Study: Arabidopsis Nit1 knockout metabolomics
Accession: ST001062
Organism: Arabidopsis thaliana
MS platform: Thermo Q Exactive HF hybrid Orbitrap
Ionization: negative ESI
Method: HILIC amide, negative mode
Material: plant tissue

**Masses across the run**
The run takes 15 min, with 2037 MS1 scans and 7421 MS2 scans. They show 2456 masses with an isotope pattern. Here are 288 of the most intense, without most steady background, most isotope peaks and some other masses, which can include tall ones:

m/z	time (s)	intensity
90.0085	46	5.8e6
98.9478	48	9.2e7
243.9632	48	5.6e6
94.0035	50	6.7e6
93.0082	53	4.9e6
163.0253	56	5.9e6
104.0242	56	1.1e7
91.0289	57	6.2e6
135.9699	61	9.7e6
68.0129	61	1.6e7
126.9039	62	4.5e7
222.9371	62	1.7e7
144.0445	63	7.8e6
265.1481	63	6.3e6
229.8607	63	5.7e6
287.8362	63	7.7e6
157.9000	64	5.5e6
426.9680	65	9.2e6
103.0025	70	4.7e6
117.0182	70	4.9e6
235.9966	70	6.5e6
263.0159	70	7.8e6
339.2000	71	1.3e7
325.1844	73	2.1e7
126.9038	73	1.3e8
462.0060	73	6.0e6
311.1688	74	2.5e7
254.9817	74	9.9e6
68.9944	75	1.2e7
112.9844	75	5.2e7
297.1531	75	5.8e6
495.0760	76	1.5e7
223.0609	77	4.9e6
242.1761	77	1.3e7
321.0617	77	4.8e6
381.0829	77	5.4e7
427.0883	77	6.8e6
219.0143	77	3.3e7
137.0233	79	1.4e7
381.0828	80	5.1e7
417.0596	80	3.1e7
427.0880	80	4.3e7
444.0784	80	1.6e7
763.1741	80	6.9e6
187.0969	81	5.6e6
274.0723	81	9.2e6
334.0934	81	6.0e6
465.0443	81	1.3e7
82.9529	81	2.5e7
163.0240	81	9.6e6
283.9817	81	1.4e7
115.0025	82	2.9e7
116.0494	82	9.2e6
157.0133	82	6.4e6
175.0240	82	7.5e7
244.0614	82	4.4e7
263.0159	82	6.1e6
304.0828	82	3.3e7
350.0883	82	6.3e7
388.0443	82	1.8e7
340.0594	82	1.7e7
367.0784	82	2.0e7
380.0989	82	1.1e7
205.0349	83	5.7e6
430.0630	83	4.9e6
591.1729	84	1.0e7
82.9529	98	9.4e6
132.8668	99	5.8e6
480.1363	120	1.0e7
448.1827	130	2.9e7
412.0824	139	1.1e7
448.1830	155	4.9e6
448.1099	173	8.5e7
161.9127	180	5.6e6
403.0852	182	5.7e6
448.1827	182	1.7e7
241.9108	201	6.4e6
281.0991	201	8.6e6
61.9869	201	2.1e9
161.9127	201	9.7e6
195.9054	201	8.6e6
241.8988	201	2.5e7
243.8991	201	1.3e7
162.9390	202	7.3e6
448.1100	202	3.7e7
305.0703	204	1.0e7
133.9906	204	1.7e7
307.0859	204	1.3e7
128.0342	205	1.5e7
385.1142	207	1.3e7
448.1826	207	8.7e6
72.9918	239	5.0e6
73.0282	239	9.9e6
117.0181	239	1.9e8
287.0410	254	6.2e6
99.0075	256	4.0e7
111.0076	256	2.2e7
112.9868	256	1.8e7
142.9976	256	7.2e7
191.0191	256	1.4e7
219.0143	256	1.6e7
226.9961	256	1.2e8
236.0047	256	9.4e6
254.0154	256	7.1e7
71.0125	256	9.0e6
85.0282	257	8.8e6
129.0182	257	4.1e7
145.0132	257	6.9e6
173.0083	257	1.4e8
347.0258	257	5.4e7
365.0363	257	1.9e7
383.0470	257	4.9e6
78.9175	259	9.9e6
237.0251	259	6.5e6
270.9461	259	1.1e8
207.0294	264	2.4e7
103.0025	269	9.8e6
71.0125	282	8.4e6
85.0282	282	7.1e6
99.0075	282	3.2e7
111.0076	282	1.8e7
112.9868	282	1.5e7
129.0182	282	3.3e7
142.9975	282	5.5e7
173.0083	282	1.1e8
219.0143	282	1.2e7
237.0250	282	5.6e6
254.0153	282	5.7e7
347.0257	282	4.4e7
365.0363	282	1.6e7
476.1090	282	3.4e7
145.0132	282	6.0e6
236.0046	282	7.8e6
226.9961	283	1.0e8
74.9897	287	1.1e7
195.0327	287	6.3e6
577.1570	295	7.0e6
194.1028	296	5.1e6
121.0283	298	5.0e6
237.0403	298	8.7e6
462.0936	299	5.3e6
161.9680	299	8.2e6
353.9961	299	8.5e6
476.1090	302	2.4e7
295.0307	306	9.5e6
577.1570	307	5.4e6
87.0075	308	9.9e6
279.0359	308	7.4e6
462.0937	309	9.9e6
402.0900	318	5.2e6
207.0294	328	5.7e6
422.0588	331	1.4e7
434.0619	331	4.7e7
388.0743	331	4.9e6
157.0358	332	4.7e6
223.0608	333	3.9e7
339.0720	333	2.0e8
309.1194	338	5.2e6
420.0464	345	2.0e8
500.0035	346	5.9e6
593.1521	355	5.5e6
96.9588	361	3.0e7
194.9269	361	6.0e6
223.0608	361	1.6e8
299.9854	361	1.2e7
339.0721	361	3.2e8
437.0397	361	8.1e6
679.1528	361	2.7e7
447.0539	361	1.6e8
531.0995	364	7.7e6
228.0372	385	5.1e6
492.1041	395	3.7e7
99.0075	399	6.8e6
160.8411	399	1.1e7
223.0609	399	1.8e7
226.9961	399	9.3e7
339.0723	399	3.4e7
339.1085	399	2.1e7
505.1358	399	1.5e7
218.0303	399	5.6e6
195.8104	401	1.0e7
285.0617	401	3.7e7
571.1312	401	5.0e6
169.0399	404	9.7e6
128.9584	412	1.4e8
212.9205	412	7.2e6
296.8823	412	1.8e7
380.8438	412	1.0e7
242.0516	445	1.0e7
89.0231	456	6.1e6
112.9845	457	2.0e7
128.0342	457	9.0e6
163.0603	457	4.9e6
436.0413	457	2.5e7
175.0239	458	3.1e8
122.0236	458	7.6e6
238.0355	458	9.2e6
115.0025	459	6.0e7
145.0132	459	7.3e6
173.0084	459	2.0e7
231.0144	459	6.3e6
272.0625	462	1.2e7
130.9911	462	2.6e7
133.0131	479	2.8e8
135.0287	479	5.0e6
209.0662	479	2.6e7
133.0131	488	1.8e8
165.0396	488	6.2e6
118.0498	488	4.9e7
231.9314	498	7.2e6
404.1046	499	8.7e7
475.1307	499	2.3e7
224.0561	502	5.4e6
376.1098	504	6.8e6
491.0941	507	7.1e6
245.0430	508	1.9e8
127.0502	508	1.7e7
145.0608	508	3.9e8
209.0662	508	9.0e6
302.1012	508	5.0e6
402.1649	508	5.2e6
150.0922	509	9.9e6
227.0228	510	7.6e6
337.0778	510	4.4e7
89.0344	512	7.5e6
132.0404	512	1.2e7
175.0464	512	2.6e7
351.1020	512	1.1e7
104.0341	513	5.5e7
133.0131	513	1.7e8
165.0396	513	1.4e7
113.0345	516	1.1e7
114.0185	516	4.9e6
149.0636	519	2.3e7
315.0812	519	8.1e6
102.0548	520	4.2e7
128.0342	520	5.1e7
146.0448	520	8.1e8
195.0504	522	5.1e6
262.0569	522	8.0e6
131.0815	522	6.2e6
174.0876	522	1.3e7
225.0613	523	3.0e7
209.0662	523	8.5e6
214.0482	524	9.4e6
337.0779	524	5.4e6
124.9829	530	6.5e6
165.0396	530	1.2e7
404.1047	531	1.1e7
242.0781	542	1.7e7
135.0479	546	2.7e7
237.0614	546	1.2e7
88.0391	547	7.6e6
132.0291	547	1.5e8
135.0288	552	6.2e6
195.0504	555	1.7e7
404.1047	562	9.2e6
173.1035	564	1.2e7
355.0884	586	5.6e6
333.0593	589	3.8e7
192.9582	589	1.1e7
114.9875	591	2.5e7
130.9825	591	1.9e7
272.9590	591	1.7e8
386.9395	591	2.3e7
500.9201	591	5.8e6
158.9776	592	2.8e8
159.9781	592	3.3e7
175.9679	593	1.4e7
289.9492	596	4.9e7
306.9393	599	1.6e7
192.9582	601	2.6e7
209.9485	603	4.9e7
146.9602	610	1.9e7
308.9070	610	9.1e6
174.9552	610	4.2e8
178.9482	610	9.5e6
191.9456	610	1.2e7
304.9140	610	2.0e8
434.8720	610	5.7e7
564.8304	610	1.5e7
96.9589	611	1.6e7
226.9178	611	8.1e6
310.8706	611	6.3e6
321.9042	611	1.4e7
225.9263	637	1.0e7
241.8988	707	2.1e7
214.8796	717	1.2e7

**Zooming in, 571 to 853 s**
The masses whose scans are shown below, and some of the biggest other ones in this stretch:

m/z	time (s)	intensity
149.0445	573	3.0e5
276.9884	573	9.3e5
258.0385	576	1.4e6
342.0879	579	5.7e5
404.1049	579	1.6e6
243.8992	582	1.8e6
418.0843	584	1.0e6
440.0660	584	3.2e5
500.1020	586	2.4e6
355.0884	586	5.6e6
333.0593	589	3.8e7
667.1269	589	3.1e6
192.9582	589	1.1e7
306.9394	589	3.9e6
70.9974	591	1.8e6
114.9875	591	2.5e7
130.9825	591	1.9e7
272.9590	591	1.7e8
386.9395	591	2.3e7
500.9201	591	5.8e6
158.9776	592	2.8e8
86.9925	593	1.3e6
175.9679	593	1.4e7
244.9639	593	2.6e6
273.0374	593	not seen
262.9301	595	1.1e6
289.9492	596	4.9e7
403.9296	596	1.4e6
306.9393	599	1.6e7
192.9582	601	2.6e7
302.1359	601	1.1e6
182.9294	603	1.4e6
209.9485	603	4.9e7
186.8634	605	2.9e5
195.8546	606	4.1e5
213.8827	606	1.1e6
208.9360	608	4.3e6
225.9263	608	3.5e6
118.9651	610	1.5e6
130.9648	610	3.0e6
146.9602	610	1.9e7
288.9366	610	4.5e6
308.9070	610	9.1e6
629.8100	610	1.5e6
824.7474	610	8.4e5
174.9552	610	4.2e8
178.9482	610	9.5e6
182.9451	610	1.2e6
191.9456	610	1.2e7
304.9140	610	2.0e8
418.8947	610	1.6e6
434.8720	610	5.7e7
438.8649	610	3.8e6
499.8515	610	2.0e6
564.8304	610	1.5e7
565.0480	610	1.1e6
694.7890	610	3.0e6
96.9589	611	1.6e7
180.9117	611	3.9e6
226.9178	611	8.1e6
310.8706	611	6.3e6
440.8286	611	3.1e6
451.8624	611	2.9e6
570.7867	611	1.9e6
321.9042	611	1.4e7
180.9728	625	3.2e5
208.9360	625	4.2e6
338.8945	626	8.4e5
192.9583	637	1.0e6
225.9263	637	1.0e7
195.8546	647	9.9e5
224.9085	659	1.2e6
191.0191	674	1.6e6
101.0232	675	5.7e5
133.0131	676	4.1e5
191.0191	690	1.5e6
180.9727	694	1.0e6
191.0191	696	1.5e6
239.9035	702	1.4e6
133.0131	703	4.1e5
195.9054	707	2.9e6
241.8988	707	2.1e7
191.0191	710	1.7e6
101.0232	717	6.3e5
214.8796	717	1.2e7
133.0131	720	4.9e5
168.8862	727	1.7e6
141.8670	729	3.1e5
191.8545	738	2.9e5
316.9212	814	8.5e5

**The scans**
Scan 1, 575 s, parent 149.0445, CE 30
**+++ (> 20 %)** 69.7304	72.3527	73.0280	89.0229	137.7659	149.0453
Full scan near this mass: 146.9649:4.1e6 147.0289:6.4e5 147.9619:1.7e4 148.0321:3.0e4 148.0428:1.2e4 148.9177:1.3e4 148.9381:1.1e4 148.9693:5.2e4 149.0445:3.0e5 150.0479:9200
Ion formula probably C5H9O5-. A better scan would help confirm this. (p = 0.68).
Fragment ions:
m/z 73.0280 C3H5O2-
m/z 89.0229 C3H5O3-
m/z 149.0453 precursor

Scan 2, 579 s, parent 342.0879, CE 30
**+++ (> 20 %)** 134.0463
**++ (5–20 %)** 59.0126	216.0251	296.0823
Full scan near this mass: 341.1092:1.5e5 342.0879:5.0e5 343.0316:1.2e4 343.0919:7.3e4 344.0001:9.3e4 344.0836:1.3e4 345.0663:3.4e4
Ion formula C12H16N5O5S-; adduct and structure open. (p = 0.98).
Fragment ions:
m/z 59.0126 C2H3O2-
m/z 134.0463 C5H4N5-

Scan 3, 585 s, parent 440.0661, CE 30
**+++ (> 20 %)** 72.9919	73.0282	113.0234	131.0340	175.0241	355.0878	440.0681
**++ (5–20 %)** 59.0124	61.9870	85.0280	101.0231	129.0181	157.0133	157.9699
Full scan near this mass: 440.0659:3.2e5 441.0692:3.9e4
Candidate ion formulas, none certain: C18H18NO10S- 0.61. If C18H18NO10S-: fragments: 175.0241 C6H7O6-, 157.0133 C6H5O5-, 131.0340 C5H7O4-, 129.0181 C5H5O4-, 113.0234 C5H5O3-, 101.0231 C4H5O3-, 85.0280 C4H5O2-, 73.0282 C3H5O2-, 72.9919 C2HO3-, 59.0124 C2H3O2-.

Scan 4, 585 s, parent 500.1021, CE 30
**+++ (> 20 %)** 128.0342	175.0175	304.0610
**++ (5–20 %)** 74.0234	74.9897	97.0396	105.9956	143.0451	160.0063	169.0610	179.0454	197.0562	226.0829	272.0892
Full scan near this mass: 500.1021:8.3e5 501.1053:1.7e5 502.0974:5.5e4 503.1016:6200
Ion C16H26N3O11S2-, likely [M-H]- of C16H27N3O11S2; structure open. (p = 0.91).
Fragment ions:
m/z 74.0234 C2H4NO2-
m/z 74.9897 C2H3OS-
m/z 97.0396 C4H5N2O-
m/z 105.9956 C2H4NO2S-
m/z 128.0342 C5H6NO3-
m/z 143.0451 C5H7N2O3-
m/z 160.0063 C5H6NO3S-
m/z 169.0610 C7H9N2O3-
m/z 179.0454 C8H7N2O3-
m/z 197.0562 C8H9N2O4-
Candidates for C16H27N3O11S2 [M-H]-, with the chance of each:
0.23 NC(CCC(=O)NC(CSSC1OC(CO)C(O)C(O)C1O)C(=O)NCC(=O)O)C(=O)O (in silico)
0.77 something else

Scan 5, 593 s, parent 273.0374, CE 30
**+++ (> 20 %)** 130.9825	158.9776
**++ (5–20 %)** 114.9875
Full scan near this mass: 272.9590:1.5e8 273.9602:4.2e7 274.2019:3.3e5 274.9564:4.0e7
Likely inorganic or metal-containing ion. (p = 0.80)

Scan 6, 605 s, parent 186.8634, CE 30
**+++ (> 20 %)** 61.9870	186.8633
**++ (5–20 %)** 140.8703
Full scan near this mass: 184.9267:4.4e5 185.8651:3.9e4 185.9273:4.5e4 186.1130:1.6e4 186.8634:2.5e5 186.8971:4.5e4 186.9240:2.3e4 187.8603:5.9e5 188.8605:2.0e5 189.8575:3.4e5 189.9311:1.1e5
Likely inorganic or metal-containing ion. (p = 0.65)

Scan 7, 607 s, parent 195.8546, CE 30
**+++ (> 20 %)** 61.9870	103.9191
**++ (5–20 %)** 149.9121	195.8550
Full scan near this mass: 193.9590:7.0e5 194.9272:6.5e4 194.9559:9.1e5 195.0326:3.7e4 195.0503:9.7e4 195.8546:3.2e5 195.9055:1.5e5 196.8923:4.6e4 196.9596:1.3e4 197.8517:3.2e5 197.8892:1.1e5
Likely inorganic or metal-containing ion. (p = 0.80)

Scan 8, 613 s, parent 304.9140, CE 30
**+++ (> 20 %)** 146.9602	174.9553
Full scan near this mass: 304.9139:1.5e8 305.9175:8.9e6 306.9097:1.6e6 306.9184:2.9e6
Likely inorganic or metal-containing ion. A better scan would help confirm this. (p = 0.78)

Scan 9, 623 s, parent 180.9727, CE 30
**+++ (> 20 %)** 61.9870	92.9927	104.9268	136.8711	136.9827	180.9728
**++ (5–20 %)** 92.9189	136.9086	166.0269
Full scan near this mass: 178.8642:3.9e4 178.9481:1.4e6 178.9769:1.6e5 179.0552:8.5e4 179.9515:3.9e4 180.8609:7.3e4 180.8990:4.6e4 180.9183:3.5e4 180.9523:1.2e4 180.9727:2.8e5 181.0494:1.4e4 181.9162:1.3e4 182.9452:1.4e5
Likely inorganic or metal-containing ion. (p = 0.80)

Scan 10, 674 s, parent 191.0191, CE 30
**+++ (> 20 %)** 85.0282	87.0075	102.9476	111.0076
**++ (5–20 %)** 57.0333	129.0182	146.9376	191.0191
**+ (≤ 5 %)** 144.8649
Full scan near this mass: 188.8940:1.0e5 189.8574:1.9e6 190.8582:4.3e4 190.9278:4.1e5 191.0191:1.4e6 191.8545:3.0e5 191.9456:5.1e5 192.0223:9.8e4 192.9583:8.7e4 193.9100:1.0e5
[M-H]- of Citric acid (C6H8O7); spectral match. O=C(O)CC(O)(CC(=O)O)C(=O)O.
Fragment ions:
m/z 57.0333 C3H5O-
m/z 85.0282 C4H5O2-
m/z 87.0075 C3H3O3-
m/z 111.0076 C5H3O3-
m/z 129.0182 C5H5O4-
m/z 191.0191 precursor

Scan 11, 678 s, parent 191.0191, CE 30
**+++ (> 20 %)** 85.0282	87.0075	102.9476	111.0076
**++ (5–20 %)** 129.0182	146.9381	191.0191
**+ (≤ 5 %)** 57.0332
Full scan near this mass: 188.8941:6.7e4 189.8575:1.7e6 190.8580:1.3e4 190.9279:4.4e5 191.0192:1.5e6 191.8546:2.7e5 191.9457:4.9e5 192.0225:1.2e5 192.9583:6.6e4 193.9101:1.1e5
[M-H]-, C6H8O7, O=C(O)CC(O)(CC(=O)O)C(=O)O, Citric acid [level 2].
Fragment ions:
m/z 57.0332 C3H5O-
m/z 85.0282 C4H5O2-
m/z 87.0075 C3H3O3-
m/z 111.0076 C5H3O3-
m/z 129.0182 C5H5O4-
m/z 191.0191 precursor

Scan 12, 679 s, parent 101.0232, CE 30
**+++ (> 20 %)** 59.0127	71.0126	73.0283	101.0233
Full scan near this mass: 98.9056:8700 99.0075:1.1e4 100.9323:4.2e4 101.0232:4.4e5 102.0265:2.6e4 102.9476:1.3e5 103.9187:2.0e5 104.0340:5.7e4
Ion formula C4H5O3-; adduct and structure open. (p = 0.91).
Fragment ions:
m/z 59.0127 C2H3O2-
m/z 71.0126 C3H3O2-
m/z 73.0283 C3H5O2-
m/z 101.0233 precursor

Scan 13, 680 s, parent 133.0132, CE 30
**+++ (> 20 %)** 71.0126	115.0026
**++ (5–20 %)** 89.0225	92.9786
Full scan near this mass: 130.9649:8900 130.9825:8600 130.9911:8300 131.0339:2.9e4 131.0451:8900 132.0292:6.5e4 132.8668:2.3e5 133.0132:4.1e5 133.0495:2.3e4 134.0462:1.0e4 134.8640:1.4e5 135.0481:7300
Ion formula C4H5O5-; adduct and structure open. (p = 0.92).
Fragment ions:
m/z 71.0126 C3H3O2-
m/z 89.0225 C3H5O3-
m/z 115.0026 C4H3O4-

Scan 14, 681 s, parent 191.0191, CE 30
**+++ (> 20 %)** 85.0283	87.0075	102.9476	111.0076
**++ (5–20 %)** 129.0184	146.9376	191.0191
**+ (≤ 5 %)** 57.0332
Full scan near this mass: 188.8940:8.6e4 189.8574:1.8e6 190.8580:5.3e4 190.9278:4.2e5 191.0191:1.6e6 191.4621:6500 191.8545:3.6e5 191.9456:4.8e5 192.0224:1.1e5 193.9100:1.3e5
[M-H]- of Citric acid (C6H8O7); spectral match. O=C(O)CC(O)(CC(=O)O)C(=O)O.
Fragment ions:
m/z 57.0332 C3H5O-
m/z 85.0283 C4H5O2-
m/z 87.0075 C3H3O3-
m/z 111.0076 C5H3O3-
m/z 129.0184 C5H5O4-
m/z 191.0191 precursor

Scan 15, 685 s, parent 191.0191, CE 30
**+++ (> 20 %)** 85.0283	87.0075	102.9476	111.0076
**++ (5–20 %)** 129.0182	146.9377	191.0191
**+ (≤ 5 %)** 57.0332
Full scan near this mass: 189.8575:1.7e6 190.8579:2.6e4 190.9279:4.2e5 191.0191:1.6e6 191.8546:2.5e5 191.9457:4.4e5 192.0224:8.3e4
Level 2: Citric acid | C6H8O7 | [M-H]- | C(C(=O)O)C(O)(CC(=O)O)C(=O)O.
Fragment ions:
m/z 57.0332 C3H5O-
m/z 85.0283 C4H5O2-
m/z 87.0075 C3H3O3-
m/z 111.0076 C5H3O3-
m/z 129.0182 C5H5O4-
m/z 191.0191 precursor

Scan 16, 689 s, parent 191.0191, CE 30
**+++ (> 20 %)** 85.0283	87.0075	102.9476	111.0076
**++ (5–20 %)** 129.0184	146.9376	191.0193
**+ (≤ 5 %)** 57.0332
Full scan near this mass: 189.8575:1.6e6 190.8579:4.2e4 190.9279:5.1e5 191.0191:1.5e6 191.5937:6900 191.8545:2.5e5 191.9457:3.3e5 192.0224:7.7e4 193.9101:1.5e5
Level 2: Citric acid | C6H8O7 | [M-H]- | O=C(O)CC(O)(CC(=O)O)C(=O)O.
Fragment ions:
m/z 57.0332 C3H5O-
m/z 85.0283 C4H5O2-
m/z 87.0075 C3H3O3-
m/z 111.0076 C5H3O3-
m/z 129.0184 C5H5O4-
m/z 191.0193 precursor

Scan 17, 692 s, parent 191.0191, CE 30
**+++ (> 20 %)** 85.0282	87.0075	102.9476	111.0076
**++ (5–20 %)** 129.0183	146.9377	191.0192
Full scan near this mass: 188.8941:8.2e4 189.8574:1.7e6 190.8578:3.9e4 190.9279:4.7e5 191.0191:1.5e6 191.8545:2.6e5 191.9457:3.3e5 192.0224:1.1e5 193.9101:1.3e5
[M-H]- of Citric acid (C6H8O7); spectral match. O=C(O)CC(O)(CC(=O)O)C(=O)O.
Fragment ions:
m/z 85.0282 C4H5O2-
m/z 87.0075 C3H3O3-
m/z 111.0076 C5H3O3-
m/z 129.0183 C5H5O4-
m/z 191.0192 precursor

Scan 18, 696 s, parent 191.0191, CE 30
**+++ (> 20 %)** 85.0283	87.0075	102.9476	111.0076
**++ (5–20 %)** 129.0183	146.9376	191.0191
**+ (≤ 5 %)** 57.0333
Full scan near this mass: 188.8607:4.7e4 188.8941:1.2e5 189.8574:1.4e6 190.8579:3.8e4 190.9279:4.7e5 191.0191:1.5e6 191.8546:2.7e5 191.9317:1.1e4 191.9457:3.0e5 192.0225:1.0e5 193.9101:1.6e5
[M-H]- of Citric acid (C6H8O7); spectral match. O=C(O)CC(O)(CC(=O)O)C(=O)O.
Fragment ions:
m/z 57.0333 C3H5O-
m/z 85.0283 C4H5O2-
m/z 87.0075 C3H3O3-
m/z 111.0076 C5H3O3-
m/z 129.0183 C5H5O4-
m/z 191.0191 precursor

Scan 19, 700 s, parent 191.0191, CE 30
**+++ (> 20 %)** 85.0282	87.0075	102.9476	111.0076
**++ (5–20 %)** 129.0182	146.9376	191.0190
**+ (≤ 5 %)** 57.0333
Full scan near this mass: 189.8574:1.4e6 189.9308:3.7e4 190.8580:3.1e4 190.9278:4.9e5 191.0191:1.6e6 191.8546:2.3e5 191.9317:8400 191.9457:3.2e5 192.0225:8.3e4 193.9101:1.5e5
Neutral formula C6H8O7 ([M-H]-); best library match Citric acid, SMILES O=C(O)CC(O)(CC(=O)O)C(=O)O.
Fragment ions:
m/z 57.0333 C3H5O-
m/z 85.0282 C4H5O2-
m/z 87.0075 C3H3O3-
m/z 111.0076 C5H3O3-
m/z 129.0182 C5H5O4-
m/z 191.0190 precursor

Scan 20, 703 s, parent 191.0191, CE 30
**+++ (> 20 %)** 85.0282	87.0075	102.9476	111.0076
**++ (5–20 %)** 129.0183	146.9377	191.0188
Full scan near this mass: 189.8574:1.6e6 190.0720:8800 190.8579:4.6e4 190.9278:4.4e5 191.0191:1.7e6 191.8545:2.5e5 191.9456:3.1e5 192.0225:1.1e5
[M-H]-, C6H8O7, O=C(O)CC(O)(CC(=O)O)C(=O)O, Citric acid [level 2].
Fragment ions:
m/z 85.0282 C4H5O2-
m/z 87.0075 C3H3O3-
m/z 111.0076 C5H3O3-
m/z 129.0183 C5H5O4-
m/z 191.0188 precursor

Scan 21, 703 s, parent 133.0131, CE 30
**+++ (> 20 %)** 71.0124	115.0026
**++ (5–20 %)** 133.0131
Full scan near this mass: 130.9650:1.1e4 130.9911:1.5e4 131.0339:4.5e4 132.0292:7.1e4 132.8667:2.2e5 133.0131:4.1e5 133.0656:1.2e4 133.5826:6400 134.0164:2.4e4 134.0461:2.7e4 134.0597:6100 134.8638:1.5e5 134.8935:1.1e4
Ion formula C4H5O5-; adduct and structure open. (p = 0.92).
Fragment ions:
m/z 71.0124 C3H3O2-
m/z 115.0026 C4H3O4-
m/z 133.0131 precursor

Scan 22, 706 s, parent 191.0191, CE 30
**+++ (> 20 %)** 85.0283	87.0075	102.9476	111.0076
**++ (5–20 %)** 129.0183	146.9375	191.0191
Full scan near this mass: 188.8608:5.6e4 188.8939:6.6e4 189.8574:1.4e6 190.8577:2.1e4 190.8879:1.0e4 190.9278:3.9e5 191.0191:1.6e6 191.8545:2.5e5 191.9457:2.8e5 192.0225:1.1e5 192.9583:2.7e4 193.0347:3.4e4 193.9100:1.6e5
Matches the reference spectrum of Citric acid. Formula C6H8O7, ion [M-H]-, structure O=C(O)CC(O)(CC(=O)O)C(=O)O.
Fragment ions:
m/z 85.0283 C4H5O2-
m/z 87.0075 C3H3O3-
m/z 111.0076 C5H3O3-
m/z 129.0183 C5H5O4-
m/z 191.0191 precursor

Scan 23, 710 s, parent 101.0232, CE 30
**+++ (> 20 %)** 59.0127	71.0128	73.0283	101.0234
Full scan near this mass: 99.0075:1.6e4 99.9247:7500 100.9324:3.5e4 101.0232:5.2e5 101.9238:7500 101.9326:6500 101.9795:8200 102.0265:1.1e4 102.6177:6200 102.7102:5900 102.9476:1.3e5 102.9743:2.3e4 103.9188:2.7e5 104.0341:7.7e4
Ion formula C4H5O3-; adduct and structure open. (p = 0.91).
Fragment ions:
m/z 59.0127 C2H3O2-
m/z 71.0128 C3H3O2-
m/z 73.0283 C3H5O2-
m/z 101.0234 precursor

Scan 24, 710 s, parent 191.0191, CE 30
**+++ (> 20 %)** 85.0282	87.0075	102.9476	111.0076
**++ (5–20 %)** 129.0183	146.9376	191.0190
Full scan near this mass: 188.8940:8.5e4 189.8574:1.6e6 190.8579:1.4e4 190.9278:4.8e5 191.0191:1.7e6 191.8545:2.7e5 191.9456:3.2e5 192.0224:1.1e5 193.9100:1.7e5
Level 2: Citric acid | C6H8O7 | [M-H]- | O=C(O)CC(O)(CC(=O)O)C(=O)O.
Fragment ions:
m/z 85.0282 C4H5O2-
m/z 87.0075 C3H3O3-
m/z 111.0076 C5H3O3-
m/z 129.0183 C5H5O4-
m/z 191.0190 precursor

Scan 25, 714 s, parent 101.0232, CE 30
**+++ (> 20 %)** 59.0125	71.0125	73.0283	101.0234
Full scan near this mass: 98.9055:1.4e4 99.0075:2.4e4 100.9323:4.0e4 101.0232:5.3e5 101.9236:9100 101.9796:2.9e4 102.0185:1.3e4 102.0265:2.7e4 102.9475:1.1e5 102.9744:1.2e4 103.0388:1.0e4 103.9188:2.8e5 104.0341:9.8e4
Ion formula C4H5O3-; adduct and structure open. (p = 0.91).
Fragment ions:
m/z 59.0125 C2H3O2-
m/z 71.0125 C3H3O2-
m/z 73.0283 C3H5O2-
m/z 101.0234 precursor

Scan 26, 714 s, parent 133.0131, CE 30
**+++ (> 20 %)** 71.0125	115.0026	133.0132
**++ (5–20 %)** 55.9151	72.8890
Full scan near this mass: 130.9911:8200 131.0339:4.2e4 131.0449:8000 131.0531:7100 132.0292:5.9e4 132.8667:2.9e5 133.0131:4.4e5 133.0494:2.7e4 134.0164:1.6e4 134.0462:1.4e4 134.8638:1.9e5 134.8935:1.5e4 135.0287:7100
Ion formula C4H5O5-; adduct and structure open. (p = 0.92).
Fragment ions:
m/z 71.0125 C3H3O2-
m/z 115.0026 C4H3O4-
m/z 133.0132 precursor

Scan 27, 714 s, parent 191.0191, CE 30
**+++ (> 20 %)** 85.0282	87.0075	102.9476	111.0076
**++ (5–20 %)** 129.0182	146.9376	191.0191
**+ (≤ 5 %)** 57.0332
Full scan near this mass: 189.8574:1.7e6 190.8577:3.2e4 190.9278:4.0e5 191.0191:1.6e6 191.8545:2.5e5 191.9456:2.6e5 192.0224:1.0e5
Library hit: Citric acid; C6H8O7; [M-H]-; O=C(O)CC(O)(CC(=O)O)C(=O)O.
Fragment ions:
m/z 57.0332 C3H5O-
m/z 85.0282 C4H5O2-
m/z 87.0075 C3H3O3-
m/z 111.0076 C5H3O3-
m/z 129.0182 C5H5O4-
m/z 191.0191 precursor

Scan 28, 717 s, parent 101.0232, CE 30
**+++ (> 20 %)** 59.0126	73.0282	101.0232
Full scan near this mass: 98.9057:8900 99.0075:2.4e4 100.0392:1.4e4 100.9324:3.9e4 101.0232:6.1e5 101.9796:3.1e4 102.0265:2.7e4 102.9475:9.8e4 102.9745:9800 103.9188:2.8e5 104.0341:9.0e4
Ion formula C4H5O3-; adduct and structure open. (p = 0.91).
Fragment ions:
m/z 59.0126 C2H3O2-
m/z 73.0282 C3H5O2-
m/z 101.0232 precursor

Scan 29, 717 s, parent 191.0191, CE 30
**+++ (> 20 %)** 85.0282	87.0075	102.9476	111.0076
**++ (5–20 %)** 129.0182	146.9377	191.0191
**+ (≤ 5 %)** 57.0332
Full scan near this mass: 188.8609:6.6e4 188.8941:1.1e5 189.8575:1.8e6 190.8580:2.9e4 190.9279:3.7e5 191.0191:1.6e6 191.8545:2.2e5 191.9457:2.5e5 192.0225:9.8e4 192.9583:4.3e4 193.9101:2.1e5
Putatively Citric acid (C6H8O7, [M-H]-): O=C(O)CC(O)(CC(=O)O)C(=O)O.
Fragment ions:
m/z 57.0332 C3H5O-
m/z 85.0282 C4H5O2-
m/z 87.0075 C3H3O3-
m/z 111.0076 C5H3O3-
m/z 129.0182 C5H5O4-
m/z 191.0191 precursor

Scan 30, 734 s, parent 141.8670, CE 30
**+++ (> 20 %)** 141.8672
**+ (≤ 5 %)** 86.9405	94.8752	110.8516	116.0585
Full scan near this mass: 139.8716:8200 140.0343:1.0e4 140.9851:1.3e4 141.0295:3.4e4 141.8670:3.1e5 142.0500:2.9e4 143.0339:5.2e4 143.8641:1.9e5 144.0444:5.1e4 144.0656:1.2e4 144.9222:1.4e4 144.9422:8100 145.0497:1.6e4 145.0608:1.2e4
Likely inorganic or metal-containing ion. (p = 0.65)

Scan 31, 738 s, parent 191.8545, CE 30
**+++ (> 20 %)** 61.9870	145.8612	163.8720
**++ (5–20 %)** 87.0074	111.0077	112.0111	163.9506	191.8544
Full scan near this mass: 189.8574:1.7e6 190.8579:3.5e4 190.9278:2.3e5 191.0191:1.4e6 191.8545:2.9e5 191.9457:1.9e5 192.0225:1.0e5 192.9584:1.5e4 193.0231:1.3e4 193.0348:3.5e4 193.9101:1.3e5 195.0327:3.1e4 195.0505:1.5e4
Unassigned. The spectrum may be mixed.

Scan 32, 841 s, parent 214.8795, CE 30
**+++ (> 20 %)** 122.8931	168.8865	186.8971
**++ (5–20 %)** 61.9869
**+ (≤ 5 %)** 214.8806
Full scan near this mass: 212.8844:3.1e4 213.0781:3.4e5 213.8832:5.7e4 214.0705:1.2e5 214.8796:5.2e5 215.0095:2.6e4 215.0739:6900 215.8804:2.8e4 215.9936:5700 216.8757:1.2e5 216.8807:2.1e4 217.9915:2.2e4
Likely inorganic or metal-containing ion. (p = 0.80)

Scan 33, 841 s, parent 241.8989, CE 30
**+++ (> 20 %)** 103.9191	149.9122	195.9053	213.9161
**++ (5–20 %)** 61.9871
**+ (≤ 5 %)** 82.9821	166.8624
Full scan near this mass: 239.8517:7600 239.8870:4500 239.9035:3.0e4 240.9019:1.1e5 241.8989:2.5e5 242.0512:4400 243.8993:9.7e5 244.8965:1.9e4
Likely inorganic or metal-containing ion. (p = 0.80)

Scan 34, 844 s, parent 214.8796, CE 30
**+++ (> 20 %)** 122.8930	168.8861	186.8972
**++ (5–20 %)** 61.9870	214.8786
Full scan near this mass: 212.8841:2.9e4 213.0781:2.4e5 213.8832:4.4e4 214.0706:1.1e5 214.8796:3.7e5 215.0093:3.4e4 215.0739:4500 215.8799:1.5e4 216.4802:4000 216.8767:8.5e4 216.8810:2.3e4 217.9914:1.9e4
Likely inorganic or metal-containing ion. (p = 0.80)

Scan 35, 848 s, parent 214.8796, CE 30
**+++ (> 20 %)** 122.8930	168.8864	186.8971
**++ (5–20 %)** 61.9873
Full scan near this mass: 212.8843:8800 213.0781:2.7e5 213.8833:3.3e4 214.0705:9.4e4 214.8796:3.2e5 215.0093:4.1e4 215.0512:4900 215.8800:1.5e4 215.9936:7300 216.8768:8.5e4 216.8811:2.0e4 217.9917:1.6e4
Likely inorganic or metal-containing ion. (p = 0.80)

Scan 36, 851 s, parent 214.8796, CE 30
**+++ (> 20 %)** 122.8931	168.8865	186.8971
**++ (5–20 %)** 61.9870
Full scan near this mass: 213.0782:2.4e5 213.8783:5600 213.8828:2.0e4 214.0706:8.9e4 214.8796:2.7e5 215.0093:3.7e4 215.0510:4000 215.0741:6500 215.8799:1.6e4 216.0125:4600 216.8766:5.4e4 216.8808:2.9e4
Likely inorganic or metal-containing ion. (p = 0.80)

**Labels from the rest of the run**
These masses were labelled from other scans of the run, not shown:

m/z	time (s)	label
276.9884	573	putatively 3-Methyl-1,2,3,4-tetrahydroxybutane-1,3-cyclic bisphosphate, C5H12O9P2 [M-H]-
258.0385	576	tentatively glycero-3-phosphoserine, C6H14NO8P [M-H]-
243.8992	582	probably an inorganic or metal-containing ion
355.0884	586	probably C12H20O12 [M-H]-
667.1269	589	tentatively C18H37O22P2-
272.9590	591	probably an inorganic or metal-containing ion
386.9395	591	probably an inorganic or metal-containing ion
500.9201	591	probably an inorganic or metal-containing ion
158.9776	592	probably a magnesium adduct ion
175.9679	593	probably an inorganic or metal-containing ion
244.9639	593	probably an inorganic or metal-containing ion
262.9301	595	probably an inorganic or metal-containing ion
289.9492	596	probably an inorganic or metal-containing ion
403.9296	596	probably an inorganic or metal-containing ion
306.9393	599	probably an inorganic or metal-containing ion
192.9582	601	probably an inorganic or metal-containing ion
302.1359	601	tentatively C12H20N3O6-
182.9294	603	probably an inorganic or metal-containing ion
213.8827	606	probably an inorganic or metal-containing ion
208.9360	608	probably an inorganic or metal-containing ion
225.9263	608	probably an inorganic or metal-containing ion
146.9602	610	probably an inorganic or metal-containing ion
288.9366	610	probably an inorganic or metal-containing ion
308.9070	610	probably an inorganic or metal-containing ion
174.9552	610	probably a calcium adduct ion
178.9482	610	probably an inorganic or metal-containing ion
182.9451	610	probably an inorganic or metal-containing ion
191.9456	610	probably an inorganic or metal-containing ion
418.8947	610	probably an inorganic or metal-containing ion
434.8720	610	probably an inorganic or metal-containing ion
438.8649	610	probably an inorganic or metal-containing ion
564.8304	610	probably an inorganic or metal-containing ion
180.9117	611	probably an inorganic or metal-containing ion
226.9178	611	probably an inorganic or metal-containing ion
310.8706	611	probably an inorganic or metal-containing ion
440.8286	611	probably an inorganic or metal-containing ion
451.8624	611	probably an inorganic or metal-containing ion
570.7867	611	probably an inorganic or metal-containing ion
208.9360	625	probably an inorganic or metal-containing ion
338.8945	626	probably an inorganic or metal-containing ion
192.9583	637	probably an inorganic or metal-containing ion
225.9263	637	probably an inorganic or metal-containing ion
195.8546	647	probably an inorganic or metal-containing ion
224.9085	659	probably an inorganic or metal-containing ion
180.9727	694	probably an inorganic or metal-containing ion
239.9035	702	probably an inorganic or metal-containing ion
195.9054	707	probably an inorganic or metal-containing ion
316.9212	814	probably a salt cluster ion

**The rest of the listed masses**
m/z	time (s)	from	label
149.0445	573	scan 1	tentatively C5H9O5-
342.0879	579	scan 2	C12H16N5O5S-
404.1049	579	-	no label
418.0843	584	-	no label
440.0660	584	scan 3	no label
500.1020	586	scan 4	probably C16H27N3O11S2 [M-H]-
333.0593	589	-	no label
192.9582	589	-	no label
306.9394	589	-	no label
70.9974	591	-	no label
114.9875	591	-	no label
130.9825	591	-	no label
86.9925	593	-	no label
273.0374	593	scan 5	probably an inorganic or metal-containing ion (not in the survey scan, so doubtful)
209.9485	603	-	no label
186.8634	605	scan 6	probably an inorganic or metal-containing ion
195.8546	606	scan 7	probably an inorganic or metal-containing ion
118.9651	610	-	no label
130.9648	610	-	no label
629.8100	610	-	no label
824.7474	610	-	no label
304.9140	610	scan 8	probably an inorganic or metal-containing ion
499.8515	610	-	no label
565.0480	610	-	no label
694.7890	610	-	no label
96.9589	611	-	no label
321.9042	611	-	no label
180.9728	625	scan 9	probably an inorganic or metal-containing ion
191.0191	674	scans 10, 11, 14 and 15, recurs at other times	putatively Citric acid, C6H8O7 [M-H]- (perhaps background, or a peak's tail)
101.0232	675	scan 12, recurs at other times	C4H5O3- (perhaps background, or a peak's tail)
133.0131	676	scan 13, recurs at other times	C4H5O5- (perhaps background, or a peak's tail)
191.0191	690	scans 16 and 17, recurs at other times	putatively Citric acid, C6H8O7 [M-H]- (perhaps background, or a peak's tail)
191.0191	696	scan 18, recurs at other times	putatively Citric acid, C6H8O7 [M-H]- (perhaps background, or a peak's tail)
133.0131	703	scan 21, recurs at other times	C4H5O5- (perhaps background, or a peak's tail)
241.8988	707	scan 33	probably an inorganic or metal-containing ion
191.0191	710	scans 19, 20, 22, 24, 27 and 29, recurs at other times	putatively Citric acid, C6H8O7 [M-H]- (perhaps background, or a peak's tail)
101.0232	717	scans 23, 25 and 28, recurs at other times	C4H5O3- (perhaps background, or a peak's tail)
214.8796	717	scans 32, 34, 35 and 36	probably an inorganic or metal-containing ion
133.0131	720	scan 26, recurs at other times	C4H5O5- (perhaps background, or a peak's tail)
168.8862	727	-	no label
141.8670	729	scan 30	probably an inorganic or metal-containing ion
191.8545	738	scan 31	no label